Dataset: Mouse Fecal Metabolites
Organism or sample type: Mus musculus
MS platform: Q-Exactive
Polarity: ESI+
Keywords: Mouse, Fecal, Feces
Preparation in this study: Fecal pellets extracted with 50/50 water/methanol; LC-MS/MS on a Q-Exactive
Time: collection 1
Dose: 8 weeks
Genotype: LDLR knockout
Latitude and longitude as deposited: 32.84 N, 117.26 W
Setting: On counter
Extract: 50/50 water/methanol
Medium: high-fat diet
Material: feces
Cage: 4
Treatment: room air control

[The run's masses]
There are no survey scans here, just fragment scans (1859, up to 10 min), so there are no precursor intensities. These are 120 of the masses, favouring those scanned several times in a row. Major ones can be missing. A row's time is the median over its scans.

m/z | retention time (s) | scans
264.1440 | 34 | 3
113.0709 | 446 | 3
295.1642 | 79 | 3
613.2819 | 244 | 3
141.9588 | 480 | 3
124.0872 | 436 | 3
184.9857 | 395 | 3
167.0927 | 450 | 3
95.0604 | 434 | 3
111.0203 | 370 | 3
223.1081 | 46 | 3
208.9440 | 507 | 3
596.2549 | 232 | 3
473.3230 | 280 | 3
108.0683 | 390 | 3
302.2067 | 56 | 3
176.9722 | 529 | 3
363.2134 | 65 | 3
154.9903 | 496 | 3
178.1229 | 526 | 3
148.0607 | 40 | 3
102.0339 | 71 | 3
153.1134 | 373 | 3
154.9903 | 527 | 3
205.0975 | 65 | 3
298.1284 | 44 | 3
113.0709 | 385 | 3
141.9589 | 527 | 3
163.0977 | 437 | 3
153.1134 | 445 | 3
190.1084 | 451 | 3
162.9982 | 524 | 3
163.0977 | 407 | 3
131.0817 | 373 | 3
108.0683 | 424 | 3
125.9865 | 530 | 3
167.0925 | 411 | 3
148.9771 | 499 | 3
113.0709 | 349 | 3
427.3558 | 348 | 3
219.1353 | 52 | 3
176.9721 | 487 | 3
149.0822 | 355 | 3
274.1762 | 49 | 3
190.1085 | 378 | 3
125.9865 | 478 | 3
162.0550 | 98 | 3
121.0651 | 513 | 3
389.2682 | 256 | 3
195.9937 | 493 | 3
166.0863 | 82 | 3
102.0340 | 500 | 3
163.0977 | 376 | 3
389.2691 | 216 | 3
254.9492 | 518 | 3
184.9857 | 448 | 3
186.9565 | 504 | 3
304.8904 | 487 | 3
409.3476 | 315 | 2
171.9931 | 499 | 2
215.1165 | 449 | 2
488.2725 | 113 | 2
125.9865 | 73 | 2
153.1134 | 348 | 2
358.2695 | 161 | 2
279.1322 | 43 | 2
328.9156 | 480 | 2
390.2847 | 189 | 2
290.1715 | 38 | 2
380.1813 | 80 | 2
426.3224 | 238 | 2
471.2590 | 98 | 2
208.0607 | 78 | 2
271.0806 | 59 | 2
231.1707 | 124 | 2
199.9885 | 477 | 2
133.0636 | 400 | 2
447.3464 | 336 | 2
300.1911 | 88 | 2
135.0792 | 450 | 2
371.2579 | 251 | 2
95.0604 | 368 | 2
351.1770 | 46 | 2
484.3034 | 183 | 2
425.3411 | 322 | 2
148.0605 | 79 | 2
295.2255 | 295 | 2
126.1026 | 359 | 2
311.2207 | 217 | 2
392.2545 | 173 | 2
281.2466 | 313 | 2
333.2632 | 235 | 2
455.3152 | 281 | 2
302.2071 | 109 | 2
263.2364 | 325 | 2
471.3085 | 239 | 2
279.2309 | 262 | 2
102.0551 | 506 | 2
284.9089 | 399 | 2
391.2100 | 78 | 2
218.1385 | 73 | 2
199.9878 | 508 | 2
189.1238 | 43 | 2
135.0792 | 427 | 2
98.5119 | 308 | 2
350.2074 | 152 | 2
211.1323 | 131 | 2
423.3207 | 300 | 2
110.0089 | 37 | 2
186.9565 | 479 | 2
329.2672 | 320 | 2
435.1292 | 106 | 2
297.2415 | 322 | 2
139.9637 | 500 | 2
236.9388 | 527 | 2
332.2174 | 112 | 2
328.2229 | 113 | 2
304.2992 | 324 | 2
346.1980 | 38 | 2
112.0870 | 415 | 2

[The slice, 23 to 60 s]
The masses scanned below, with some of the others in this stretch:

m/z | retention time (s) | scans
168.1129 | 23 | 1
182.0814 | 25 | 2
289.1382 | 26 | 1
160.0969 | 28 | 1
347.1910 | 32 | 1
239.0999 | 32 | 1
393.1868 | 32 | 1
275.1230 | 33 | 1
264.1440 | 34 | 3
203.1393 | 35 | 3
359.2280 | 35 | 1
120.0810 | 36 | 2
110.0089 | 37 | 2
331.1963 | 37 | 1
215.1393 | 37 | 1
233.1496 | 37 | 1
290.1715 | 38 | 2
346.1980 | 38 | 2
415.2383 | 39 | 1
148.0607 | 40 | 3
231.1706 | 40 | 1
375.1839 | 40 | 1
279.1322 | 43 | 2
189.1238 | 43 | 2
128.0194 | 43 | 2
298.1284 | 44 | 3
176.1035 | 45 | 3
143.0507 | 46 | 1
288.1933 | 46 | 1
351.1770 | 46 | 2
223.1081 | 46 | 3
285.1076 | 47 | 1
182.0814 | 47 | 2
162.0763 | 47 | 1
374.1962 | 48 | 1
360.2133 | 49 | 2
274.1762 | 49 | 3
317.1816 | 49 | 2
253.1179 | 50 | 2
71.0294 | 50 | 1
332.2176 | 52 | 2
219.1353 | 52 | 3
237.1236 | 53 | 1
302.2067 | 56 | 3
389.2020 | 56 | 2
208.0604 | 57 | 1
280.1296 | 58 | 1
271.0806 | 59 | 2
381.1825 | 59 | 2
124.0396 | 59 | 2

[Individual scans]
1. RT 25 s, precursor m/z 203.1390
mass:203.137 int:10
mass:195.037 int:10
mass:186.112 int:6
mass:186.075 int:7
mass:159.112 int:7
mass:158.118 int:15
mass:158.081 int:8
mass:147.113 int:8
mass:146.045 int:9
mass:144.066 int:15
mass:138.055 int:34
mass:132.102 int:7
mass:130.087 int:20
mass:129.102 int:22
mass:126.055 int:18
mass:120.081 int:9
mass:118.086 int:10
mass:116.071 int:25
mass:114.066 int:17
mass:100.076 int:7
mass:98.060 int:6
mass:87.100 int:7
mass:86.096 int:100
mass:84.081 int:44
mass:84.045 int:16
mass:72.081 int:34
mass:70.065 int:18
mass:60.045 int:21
Likely formula C9H18N2O3 ([M+H]+, ion C9H19N2O3+). (p = 0.86). Likely class: Carboxylic acids and derivatives.
Fragment ions:
60.045: C2H6NO+
70.065: C4H8N+
72.081: C4H10N+
84.045: C4H6NO+
84.081: C5H10N+
86.096: C5H12N+
98.060: C5H8NO+
100.076: C5H10NO+
116.071: C5H10NO2+ (loss of C4H9NO)
118.086: C5H12NO2+ (loss of C4H7NO)
120.081: C8H10N+
126.055: C6H8NO2+
129.102: C6H13N2O+ (loss of C3H6O2)
130.087: C6H12NO2+ (loss of C3H7NO)
132.102: C6H14NO2+ (loss of C3H5NO)
144.066: C6H10NO3+ (loss of C3H9N)
147.113: C6H15N2O2+ (loss of C3H4O)
158.081: C7H12NO3+ (loss of C2H7N)
158.118: C8H16NO2+ (loss of CH3NO)
159.112: C7H15N2O2+ (loss of C2H4O)
186.112: C9H16NO3+ (loss of NH3)
203.137: C9H19N2O3+ (precursor)

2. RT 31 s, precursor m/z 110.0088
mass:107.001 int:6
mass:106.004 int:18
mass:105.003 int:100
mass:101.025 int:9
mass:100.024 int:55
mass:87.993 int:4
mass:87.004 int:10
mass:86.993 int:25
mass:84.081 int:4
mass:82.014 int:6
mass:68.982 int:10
Likely magnesium adduct ion: MgC3H4NO2+. (p = 0.96)

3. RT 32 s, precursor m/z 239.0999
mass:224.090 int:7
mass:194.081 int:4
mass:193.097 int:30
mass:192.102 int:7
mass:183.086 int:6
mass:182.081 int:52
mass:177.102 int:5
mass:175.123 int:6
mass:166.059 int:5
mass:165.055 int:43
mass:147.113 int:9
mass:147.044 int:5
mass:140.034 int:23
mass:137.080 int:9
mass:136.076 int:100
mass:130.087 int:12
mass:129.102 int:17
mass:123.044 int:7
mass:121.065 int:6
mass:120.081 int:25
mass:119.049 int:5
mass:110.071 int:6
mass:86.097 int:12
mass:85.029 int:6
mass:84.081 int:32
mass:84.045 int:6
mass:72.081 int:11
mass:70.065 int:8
[M+H]+ of C11H14N2O4; probably Gly-Tyr, NCC(=O)NC(Cc1ccc(O)cc1)C(=O)O or a near isomer. (p = 0.89). Likely class: Carboxylic acids and derivatives.
Fragment ions:
70.065: C4H8N+
72.081: C4H10N+
84.045: C4H6NO+
84.081: C5H10N+
85.029: C4H5O2+
86.097: C5H12N+
119.049: C8H7O+
120.081: C8H10N+
121.065: C8H9O+
123.044: C7H7O2+
130.087: C6H12NO2+
136.076: C8H10NO+
140.034: C6H6NO3+ (loss of C5H9NO)
147.044: C9H7O2+ (loss of C2H8N2O2)
165.055: C9H9O3+ (loss of C2H6N2O)
177.102: C10H13N2O+ (loss of CH2O3)
182.081: C9H12NO3+ (loss of C2H3NO)
193.097: C10H13N2O2+ (loss of CH2O2)
194.081: C10H12NO3+ (loss of CH3NO)

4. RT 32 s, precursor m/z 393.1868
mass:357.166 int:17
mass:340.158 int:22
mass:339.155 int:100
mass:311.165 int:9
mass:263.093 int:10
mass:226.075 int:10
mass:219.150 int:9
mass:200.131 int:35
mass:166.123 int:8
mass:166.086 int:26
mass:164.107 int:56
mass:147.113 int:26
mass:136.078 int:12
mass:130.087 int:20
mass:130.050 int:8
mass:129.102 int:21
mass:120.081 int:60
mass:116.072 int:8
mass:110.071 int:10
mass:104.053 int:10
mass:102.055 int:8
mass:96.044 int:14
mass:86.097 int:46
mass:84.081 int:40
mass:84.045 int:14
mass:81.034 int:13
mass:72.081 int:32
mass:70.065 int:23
Likely formula C16H28N2O9 ([M+H]+, ion C16H29N2O9+). (p = 0.74).
Fragment ions:
70.065: C4H8N+
72.081: C4H10N+
81.034: C5H5O+
84.045: C4H6NO+
84.081: C5H10N+
86.097: C5H12N+
96.044: C5H6NO+
102.055: C4H8NO2+
120.081: C8H10N+
129.102: C6H13N2O+
130.050: C5H8NO3+
130.087: C6H12NO2+
147.113: C6H15N2O2+
164.107: C10H14NO+
166.086: C9H12NO2+
166.123: C10H16NO+
219.150: C13H19N2O+
263.093: C14H15O5+
339.155: C16H23N2O6+ (loss of 3 H2O)
357.166: C16H25N2O7+ (loss of 2 H2O)

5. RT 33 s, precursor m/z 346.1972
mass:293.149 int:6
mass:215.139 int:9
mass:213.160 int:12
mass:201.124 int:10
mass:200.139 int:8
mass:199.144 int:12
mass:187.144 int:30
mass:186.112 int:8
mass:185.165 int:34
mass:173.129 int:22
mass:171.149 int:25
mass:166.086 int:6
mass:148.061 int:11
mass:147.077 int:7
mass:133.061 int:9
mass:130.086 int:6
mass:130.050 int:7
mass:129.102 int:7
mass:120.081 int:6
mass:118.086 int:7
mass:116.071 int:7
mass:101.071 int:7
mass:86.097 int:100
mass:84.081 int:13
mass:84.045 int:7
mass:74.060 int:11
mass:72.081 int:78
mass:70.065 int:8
Likely formula C15H27N3O6 ([M+H]+, ion C15H28N3O6+). (p = 0.87). Likely class: Polypeptides.
Fragment ions:
70.065: C4H8N+
72.081: C4H10N+
74.060: C3H8NO+
84.045: C4H6NO+
84.081: C5H10N+
86.097: C5H12N+
101.071: C4H9N2O+
116.071: C5H10NO2+
118.086: C5H12NO2+
120.081: C8H10N+
129.102: C6H13N2O+
130.050: C5H8NO3+
130.086: C6H12NO2+
133.061: C4H9N2O3+
147.077: C5H11N2O3+
148.061: C5H10NO4+
166.086: C9H12NO2+
171.149: C9H19N2O+
173.129: C8H17N2O2+
185.165: C10H21N2O+
186.112: C9H16NO3+
187.144: C9H19N2O2+
199.144: C10H19N2O2+
200.139: C9H18N3O2+
201.124: C9H17N2O3+
213.160: C11H21N2O2+
215.139: C10H19N2O3+
293.149: C15H21N2O4+ (loss of 2 H2O + NH3)

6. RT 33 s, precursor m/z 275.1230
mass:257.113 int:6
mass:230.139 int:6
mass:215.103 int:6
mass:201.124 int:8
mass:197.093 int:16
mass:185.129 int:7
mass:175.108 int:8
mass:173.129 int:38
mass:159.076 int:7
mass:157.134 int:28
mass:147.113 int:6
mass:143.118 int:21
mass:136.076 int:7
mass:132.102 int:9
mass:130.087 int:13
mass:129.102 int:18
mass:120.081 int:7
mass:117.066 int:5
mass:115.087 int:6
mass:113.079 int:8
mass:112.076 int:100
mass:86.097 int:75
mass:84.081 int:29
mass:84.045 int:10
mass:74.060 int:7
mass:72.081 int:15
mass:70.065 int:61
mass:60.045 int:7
Likely formula C11H18N2O6 ([M+H]+, ion C11H19N2O6+). (p = 0.90). Likely class: Carboxylic acids and derivatives.
Possible structures for C11H18N2O6 [M+H]+ (probability):
CC(=O)NCCCC(NC(=O)CCC(=O)O)C(=O)O (in silico) 0.11
CC(=O)NC(CCCNC(=O)CCC(=O)O)C(=O)O (in silico) 0.06
other 0.83
Fragment ions:
60.045: C2H6NO+
70.065: C4H8N+
72.081: C4H10N+
74.060: C3H8NO+
84.045: C4H6NO+
84.081: C5H10N+
86.097: C5H12N+
112.076: C6H10NO+
115.087: C5H11N2O+
117.066: C4H9N2O2+
120.081: C8H10N+
129.102: C6H13N2O+
130.087: C6H12NO2+
132.102: C6H14NO2+
136.076: C8H10NO+
143.118: C7H15N2O+
147.113: C6H15N2O2+
157.134: C8H17N2O+
159.076: C6H11N2O3+
173.129: C8H17N2O2+
175.108: C7H15N2O3+
185.129: C9H17N2O2+ (loss of C2H2O4)
197.093: C9H13N2O3+ (loss of C2H6O3)
201.124: C9H17N2O3+ (loss of C2H2O3)
215.103: C9H15N2O4+ (loss of C2H4O2)
257.113: C11H17N2O5+ (loss of H2O)

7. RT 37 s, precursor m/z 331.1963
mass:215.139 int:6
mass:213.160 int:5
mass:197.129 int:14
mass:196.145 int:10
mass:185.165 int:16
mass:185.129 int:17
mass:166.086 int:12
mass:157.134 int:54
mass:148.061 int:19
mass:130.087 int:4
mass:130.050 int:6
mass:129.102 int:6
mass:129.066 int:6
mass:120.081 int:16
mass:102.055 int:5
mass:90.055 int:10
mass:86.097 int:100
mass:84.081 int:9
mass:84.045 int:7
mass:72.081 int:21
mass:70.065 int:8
Likely formula C14H26N4O5 ([M+H]+, ion C14H27N4O5+). (p = 0.97).
Possible structures for C14H26N4O5 [M+H]+ (probability):
Gln-Leu-Ala, CC(C)CC(NC(=O)C(N)CCC(N)=O)C(=O)NC(C)C(=O)O 0.12
Gln-Ile-Ala, CCC(C)C(NC(=O)C(N)CCC(N)=O)C(=O)NC(C)C(=O)O 0.05
other 0.83
Fragment ions:
70.065: C4H8N+
72.081: C4H10N+
84.045: C4H6NO+
84.081: C5H10N+
86.097: C5H12N+
90.055: C3H8NO2+
102.055: C4H8NO2+
120.081: C8H10N+
129.066: C5H9N2O2+
129.102: C6H13N2O+
130.050: C5H8NO3+
130.087: C6H12NO2+
148.061: C5H10NO4+
157.134: C8H17N2O+
166.086: C9H12NO2+
185.129: C9H17N2O2+
185.165: C10H21N2O+
196.145: C10H18N3O+
197.129: C10H17N2O2+
213.160: C11H21N2O2+
215.139: C10H19N2O3+

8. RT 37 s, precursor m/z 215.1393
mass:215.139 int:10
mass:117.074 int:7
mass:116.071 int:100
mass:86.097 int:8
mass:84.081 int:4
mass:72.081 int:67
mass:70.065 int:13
[M+H]+, C10H18N2O3, C1(C(=O)O)CCCN1C(=O)C(N)C(C)C, Valylproline [level 2] No standard was run, so an isomer is possible.
Fragment ions:
70.065: C4H8N+ pyrrolinium (proline/pyrrolidine immonium)
72.081: C4H10N+ valine immonium
84.081: C5H10N+
86.097: C5H12N+
116.071: C5H10NO2+ (loss of C5H9NO)
215.139: C10H19N2O3+ (precursor)

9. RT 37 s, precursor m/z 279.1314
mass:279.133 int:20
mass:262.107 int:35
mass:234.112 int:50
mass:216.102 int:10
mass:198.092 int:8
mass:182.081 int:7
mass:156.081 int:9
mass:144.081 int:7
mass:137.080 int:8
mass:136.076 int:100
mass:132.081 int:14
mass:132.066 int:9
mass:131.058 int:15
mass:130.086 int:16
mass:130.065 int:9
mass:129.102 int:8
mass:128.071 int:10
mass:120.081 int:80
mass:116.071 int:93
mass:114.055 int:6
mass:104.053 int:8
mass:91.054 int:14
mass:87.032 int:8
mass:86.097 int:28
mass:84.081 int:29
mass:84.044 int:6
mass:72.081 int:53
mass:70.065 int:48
Likely formula C14H18N2O4 ([M+H]+, ion C14H19N2O4+). (p = 0.97). Likely class: Carboxylic acids and derivatives.
Fragment ions:
70.065: C4H8N+
72.081: C4H10N+
84.044: C4H6NO+
84.081: C5H10N+
86.097: C5H12N+
91.054: C7H7+
114.055: C5H8NO2+
116.071: C5H10NO2+
120.081: C8H10N+
128.071: C6H10NO2+
129.102: C6H13N2O+
130.065: C9H8N+
130.086: C6H12NO2+
132.066: C5H10NO3+
132.081: C9H10N+
136.076: C8H10NO+
144.081: C10H10N+
156.081: C11H10N+
182.081: C9H12NO3+ (loss of C5H7NO)
198.092: C13H12NO+
216.102: C13H14NO2+ (loss of CH5NO2)
234.112: C13H16NO3+ (loss of CH3NO)
262.107: C14H16NO4+ (loss of NH3)
279.133: C14H19N2O4+ (precursor)

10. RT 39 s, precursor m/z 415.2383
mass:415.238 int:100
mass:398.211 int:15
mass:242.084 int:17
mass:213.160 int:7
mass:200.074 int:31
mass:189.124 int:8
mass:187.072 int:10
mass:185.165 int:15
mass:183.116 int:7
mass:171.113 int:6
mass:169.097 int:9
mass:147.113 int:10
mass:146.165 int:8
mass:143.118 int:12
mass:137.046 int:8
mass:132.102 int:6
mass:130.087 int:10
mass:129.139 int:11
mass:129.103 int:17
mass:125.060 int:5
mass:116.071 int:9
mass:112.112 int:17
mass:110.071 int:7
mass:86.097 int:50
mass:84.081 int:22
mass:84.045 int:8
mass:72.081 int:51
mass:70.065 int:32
Mass differences fit NH3 to 398.211. Small ions: 146.165 C7H20N3+, 129.139 C7H17N2+, 116.071 C5H10NO2+, 112.112 C7H14N+, 86.097 C5H12N+, 84.081 C5H10N+, 84.045 C4H6NO+, 72.081 C4H10N+, 70.065 C4H8N+. Tentative formulas, best first: C19H35N4O4S+ 0.23. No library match.

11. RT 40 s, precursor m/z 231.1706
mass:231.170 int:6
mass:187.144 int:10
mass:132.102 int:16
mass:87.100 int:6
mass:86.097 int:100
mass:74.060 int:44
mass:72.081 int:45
Likely formula C11H22N2O3 ([M+H]+, ion C11H23N2O3+). (p = 0.95). Likely class: Carboxylic acids and derivatives.
Fragment ions:
72.081: C4H10N+
74.060: C3H8NO+
86.097: C5H12N+
132.102: C6H14NO2+ (loss of C5H9NO)
187.144: C9H19N2O2+ (loss of C2H4O)
231.170: C11H23N2O3+ (precursor)

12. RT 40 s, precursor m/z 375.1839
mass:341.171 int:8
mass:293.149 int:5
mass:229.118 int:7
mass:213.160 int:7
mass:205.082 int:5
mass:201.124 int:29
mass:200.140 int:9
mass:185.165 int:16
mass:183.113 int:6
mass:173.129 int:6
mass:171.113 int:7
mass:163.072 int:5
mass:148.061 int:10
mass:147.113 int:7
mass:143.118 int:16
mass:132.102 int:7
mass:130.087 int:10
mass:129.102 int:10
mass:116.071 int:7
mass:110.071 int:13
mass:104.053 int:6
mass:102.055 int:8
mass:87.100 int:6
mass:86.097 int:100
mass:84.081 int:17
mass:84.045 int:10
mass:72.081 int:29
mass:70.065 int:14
Likely formula C15H26N4O7 ([M+H]+, ion C15H27N4O7+). (p = 0.94).
Fragment ions:
70.065: C4H8N+
72.081: C4H10N+
84.045: C4H6NO+
84.081: C5H10N+
86.097: C5H12N+
102.055: C4H8NO2+
110.071: C5H8N3+
116.071: C5H10NO2+
129.102: C6H13N2O+
130.087: C6H12NO2+
132.102: C6H14NO2+
143.118: C7H15N2O+
147.113: C6H15N2O2+
148.061: C5H10NO4+
163.072: C5H11N2O4+
171.113: C8H15N2O2+
173.129: C8H17N2O2+
183.113: C9H15N2O2+
185.165: C10H21N2O+
200.140: C9H18N3O2+
201.124: C9H17N2O3+
205.082: C7H13N2O5+
213.160: C11H21N2O2+
229.118: C10H17N2O4+

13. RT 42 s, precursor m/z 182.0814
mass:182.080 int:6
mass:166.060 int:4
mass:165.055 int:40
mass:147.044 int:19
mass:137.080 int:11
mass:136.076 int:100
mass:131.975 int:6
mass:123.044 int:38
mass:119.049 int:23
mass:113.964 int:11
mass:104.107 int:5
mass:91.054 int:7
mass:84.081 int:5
Neutral formula C9H11NO3 ([M+H]+); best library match Tyrosine, SMILES NC(Cc1ccc(O)cc1)C(=O)O.
Fragment ions:
91.054: C7H7+ (loss of C2H5NO3)
119.049: C8H7O+ (loss of CH5NO2)
123.044: C7H7O2+ (loss of C2H5NO)
136.076: C8H10NO+ (loss of CH2O2)
147.044: C9H7O2+ (loss of H2O + NH3)
165.055: C9H9O3+ (loss of NH3)
182.080: C9H12NO3+ (precursor)

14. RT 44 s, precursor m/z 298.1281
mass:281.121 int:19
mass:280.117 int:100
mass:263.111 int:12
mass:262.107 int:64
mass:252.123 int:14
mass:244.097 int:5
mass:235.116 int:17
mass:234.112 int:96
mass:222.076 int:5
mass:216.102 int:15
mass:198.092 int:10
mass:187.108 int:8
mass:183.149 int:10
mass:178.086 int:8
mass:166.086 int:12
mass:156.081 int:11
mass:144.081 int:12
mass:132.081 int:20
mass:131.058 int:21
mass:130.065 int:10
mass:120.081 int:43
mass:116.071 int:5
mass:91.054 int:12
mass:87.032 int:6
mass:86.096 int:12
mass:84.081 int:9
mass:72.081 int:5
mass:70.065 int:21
Likely formula C14H19NO6 ([M+H]+, ion C14H20NO6+). (p = 0.96). Likely class: Carboxylic acids and derivatives.
Possible structures for C14H19NO6 [M+H]+ (probability):
O=C(O)C(Cc1ccccc1)NCC1(O)OCC(O)C1O 0.24
O=C(O)C(Cc1ccccc1)NCC(=O)C(O)C(O)CO 0.19
other 0.57
Fragment ions:
70.065: C4H8N+
72.081: C4H10N+
84.081: C5H10N+
86.096: C5H12N+
91.054: C7H7+
116.071: C5H10NO2+
120.081: C8H10N+
130.065: C9H8N+
132.081: C9H10N+
144.081: C10H10N+
156.081: C11H10N+
166.086: C9H12NO2+
178.086: C10H12NO2+
198.092: C13H12NO+
216.102: C13H14NO2+
222.076: C11H12NO4+ (loss of C3H8O2)
234.112: C13H16NO3+ (loss of CH2O2 + H2O)
244.097: C14H14NO3+ (loss of 3 H2O)
252.123: C13H18NO4+ (loss of CH2O2)
262.107: C14H16NO4+ (loss of 2 H2O)
280.117: C14H18NO5+ (loss of H2O)

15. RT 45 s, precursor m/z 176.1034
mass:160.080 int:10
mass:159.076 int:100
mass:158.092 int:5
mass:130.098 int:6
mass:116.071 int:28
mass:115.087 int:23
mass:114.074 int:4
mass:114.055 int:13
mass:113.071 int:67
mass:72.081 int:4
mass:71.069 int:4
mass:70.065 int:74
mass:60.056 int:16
[M+H]+ of Citrulline (C6H13N3O3); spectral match. NC(=O)NCCCC(N)C(=O)O. (Organic acids and derivatives / Carboxylic acids and derivatives).
Fragment ions:
70.065: C4H8N+
113.071: C5H9N2O+ (loss of CH5NO2)
114.055: C5H8NO2+ (loss of CH6N2O)
115.087: C5H11N2O+ (loss of CH3NO2)
116.071: C5H10NO2+ (loss of CH4N2O)
130.098: C5H12N3O+ (loss of CH2O2)
159.076: C6H11N2O3+ (loss of NH3)

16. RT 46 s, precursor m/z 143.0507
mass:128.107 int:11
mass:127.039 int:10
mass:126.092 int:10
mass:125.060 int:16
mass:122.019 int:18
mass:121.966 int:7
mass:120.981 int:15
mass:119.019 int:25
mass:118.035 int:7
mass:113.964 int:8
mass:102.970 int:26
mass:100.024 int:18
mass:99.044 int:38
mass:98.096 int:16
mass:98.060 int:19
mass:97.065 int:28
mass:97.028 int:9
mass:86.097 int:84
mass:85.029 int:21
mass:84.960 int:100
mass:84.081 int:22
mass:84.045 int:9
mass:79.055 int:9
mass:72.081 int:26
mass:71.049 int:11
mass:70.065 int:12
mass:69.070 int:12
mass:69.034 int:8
Small ions: 79.055 C6H7+, 70.065 C4H8N+, 69.070 C5H9+. No formula scored well. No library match.

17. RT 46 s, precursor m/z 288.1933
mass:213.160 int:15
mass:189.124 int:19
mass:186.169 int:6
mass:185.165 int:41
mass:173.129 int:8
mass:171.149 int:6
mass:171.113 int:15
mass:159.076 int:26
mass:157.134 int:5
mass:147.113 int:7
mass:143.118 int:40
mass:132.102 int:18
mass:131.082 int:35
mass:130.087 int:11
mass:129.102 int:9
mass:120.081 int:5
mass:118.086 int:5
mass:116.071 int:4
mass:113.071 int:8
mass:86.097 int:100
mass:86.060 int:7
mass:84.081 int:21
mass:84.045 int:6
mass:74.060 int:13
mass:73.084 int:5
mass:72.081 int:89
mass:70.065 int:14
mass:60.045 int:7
Likely formula C13H25N3O4 ([M+H]+, ion C13H26N3O4+). (p = 0.96).
Fragment ions:
60.045: C2H6NO+
70.065: C4H8N+
72.081: C4H10N+
74.060: C3H8NO+
84.045: C4H6NO+
84.081: C5H10N+
86.060: C4H8NO+
86.097: C5H12N+
113.071: C5H9N2O+
116.071: C5H10NO2+
118.086: C5H12NO2+
120.081: C8H10N+
129.102: C6H13N2O+
130.087: C6H12NO2+
131.082: C5H11N2O2+
132.102: C6H14NO2+
143.118: C7H15N2O+
147.113: C6H15N2O2+
157.134: C8H17N2O+
159.076: C6H11N2O3+
171.113: C8H15N2O2+
171.149: C9H19N2O+
173.129: C8H17N2O2+
185.165: C10H21N2O+
189.124: C8H17N2O3+ (loss of C5H9NO)
213.160: C11H21N2O2+ (loss of C2H5NO2)

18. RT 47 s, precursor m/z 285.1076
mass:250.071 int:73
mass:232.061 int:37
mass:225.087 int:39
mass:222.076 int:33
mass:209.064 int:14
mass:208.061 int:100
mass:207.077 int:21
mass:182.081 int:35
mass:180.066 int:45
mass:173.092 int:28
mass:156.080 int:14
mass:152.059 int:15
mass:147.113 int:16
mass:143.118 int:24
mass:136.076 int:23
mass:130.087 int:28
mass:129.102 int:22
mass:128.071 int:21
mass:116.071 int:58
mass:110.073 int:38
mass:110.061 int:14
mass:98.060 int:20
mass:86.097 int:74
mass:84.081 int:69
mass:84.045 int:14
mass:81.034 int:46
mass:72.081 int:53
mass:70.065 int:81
Ion formula C12H17N2O6+; adduct and structure open. (p = 0.99).
Fragment ions:
70.065: C4H8N+
72.081: C4H10N+
81.034: C5H5O+
84.045: C4H6NO+
84.081: C5H10N+
86.097: C5H12N+
98.060: C5H8NO+
110.061: C6H8NO+
116.071: C5H10NO2+
128.071: C6H10NO2+
129.102: C6H13N2O+
130.087: C6H12NO2+
136.076: C8H10NO+
156.080: C11H10N+
173.092: C7H13N2O3+
180.066: C9H10NO3+
182.081: C9H12NO3+
207.077: C10H11N2O3+ (loss of C2H6O3)
208.061: C10H10NO4+ (loss of C2H7NO2)
222.076: C11H12NO4+ (loss of CH5NO2)
225.087: C10H13N2O4+ (loss of C2H4O2)
232.061: C12H10NO4+ (loss of 2 H2O + NH3)
250.071: C12H12NO5+ (loss of H2O + NH3)

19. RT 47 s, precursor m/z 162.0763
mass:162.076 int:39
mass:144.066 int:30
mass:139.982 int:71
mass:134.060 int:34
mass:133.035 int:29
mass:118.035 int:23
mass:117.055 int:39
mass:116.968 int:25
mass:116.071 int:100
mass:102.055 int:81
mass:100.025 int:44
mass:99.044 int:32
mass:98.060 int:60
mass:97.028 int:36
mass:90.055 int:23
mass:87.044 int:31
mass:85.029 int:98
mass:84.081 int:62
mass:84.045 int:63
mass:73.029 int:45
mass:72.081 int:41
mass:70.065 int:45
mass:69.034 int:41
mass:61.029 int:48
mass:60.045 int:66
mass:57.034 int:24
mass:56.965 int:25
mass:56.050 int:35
Likely formula C6H11NO4 ([M+H]+, ion C6H12NO4+). (p = 1.00).
Possible structures for C6H11NO4 [M+H]+ (probability):
Aminoadipate, NC(CCCC(=O)O)C(=O)O 0.15
other 0.85
Fragment ions:
56.050: C3H6N+
57.034: C3H5O+
60.045: C2H6NO+
61.029: C2H5O2+
69.034: C4H5O+ (loss of C2H7NO3)
70.065: C4H8N+ (loss of C2H4O4)
72.081: C4H10N+ (loss of C2H2O4)
73.029: C3H5O2+ (loss of C3H7NO2)
84.045: C4H6NO+ (loss of C2H6O3)
84.081: C5H10N+ (loss of CH2O4)
85.029: C4H5O2+ (loss of C2H7NO2)
87.044: C4H7O2+ (loss of C2H5NO2)
90.055: C3H8NO2+ (loss of C3H4O2)
97.028: C5H5O2+
98.060: C5H8NO+ (loss of CH2O2 + H2O)
99.044: C5H7O2+ (loss of CH5NO2)
102.055: C4H8NO2+ (loss of C2H4O2)
116.071: C5H10NO2+ (loss of CH2O2)
117.055: C5H9O3+ (loss of CH3NO)
144.066: C6H10NO3+ (loss of H2O)
162.076: C6H12NO4+ (precursor)

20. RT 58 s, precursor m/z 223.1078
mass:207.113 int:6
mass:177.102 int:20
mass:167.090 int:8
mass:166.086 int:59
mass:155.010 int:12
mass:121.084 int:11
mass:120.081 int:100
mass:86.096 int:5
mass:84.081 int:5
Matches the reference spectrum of Glycyl-L-phenylalanine. Formula C11H14N2O3, ion [M+H]+, structure c1ccc(CC(NC(=O)CN)C(=O)O)cc1. A positional isomer or stereoisomer could give the same spectrum.
Fragment ions:
120.081: C8H10N+ phenylalanine immonium
166.086: C9H12NO2+ (loss of C2H3NO)
177.102: C10H13N2O+ (loss of CH2O2)

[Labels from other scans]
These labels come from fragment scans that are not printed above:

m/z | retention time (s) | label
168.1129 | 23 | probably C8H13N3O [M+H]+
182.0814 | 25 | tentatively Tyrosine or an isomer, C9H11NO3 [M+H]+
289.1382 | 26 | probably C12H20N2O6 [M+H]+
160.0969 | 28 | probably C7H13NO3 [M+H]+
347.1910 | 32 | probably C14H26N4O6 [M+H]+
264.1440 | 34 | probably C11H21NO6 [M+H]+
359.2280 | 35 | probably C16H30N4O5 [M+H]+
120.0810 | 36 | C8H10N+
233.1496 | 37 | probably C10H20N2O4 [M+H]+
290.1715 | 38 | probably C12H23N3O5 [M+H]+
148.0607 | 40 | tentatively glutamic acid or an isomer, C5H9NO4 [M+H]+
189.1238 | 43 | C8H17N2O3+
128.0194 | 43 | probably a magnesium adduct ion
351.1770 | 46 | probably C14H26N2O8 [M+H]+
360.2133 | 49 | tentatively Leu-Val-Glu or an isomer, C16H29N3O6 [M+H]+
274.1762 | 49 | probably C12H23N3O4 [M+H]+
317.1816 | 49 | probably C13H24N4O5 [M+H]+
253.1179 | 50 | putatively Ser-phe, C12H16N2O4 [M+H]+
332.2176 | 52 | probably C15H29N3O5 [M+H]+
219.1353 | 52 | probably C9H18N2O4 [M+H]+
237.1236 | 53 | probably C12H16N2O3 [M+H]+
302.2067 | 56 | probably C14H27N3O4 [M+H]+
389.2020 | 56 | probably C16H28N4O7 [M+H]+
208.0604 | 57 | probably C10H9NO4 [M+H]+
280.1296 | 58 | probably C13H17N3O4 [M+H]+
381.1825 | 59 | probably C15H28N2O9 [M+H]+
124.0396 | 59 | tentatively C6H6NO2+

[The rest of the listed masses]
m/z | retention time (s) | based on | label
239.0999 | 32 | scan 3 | likely Gly-Tyr or an isomer, C11H14N2O4 [M+H]+
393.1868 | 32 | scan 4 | probably C16H28N2O9 [M+H]+
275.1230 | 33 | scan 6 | probably C11H18N2O6 [M+H]+
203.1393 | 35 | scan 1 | probably C9H18N2O3 [M+H]+
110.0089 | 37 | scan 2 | probably a magnesium adduct ion
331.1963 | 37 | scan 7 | probably C14H26N4O5 [M+H]+
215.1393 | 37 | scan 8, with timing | putatively Valylproline, C10H18N2O3 [M+H]+, though it may just be [M+H-H2O]+ of the molecule that gives 233.1496 (C10H20N2O4)
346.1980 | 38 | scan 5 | probably C15H27N3O6 [M+H]+
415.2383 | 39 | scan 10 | unknown
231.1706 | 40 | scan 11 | probably C11H22N2O3 [M+H]+
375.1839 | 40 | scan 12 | probably C15H26N4O7 [M+H]+
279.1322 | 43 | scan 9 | probably C14H18N2O4 [M+H]+
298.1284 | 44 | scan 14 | probably C14H19NO6 [M+H]+
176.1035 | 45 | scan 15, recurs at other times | putatively Citrulline, C6H13N3O3 [M+H]+ (perhaps background, or a peak's tail)
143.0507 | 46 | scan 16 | unknown
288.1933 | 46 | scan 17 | probably C13H25N3O4 [M+H]+
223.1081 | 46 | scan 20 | putatively Glycyl-L-phenylalanine, C11H14N2O3 [M+H]+
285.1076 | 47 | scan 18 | C12H17N2O6+
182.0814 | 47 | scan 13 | putatively Tyrosine, C9H11NO3 [M+H]+
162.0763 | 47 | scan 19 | probably C6H11NO4 [M+H]+
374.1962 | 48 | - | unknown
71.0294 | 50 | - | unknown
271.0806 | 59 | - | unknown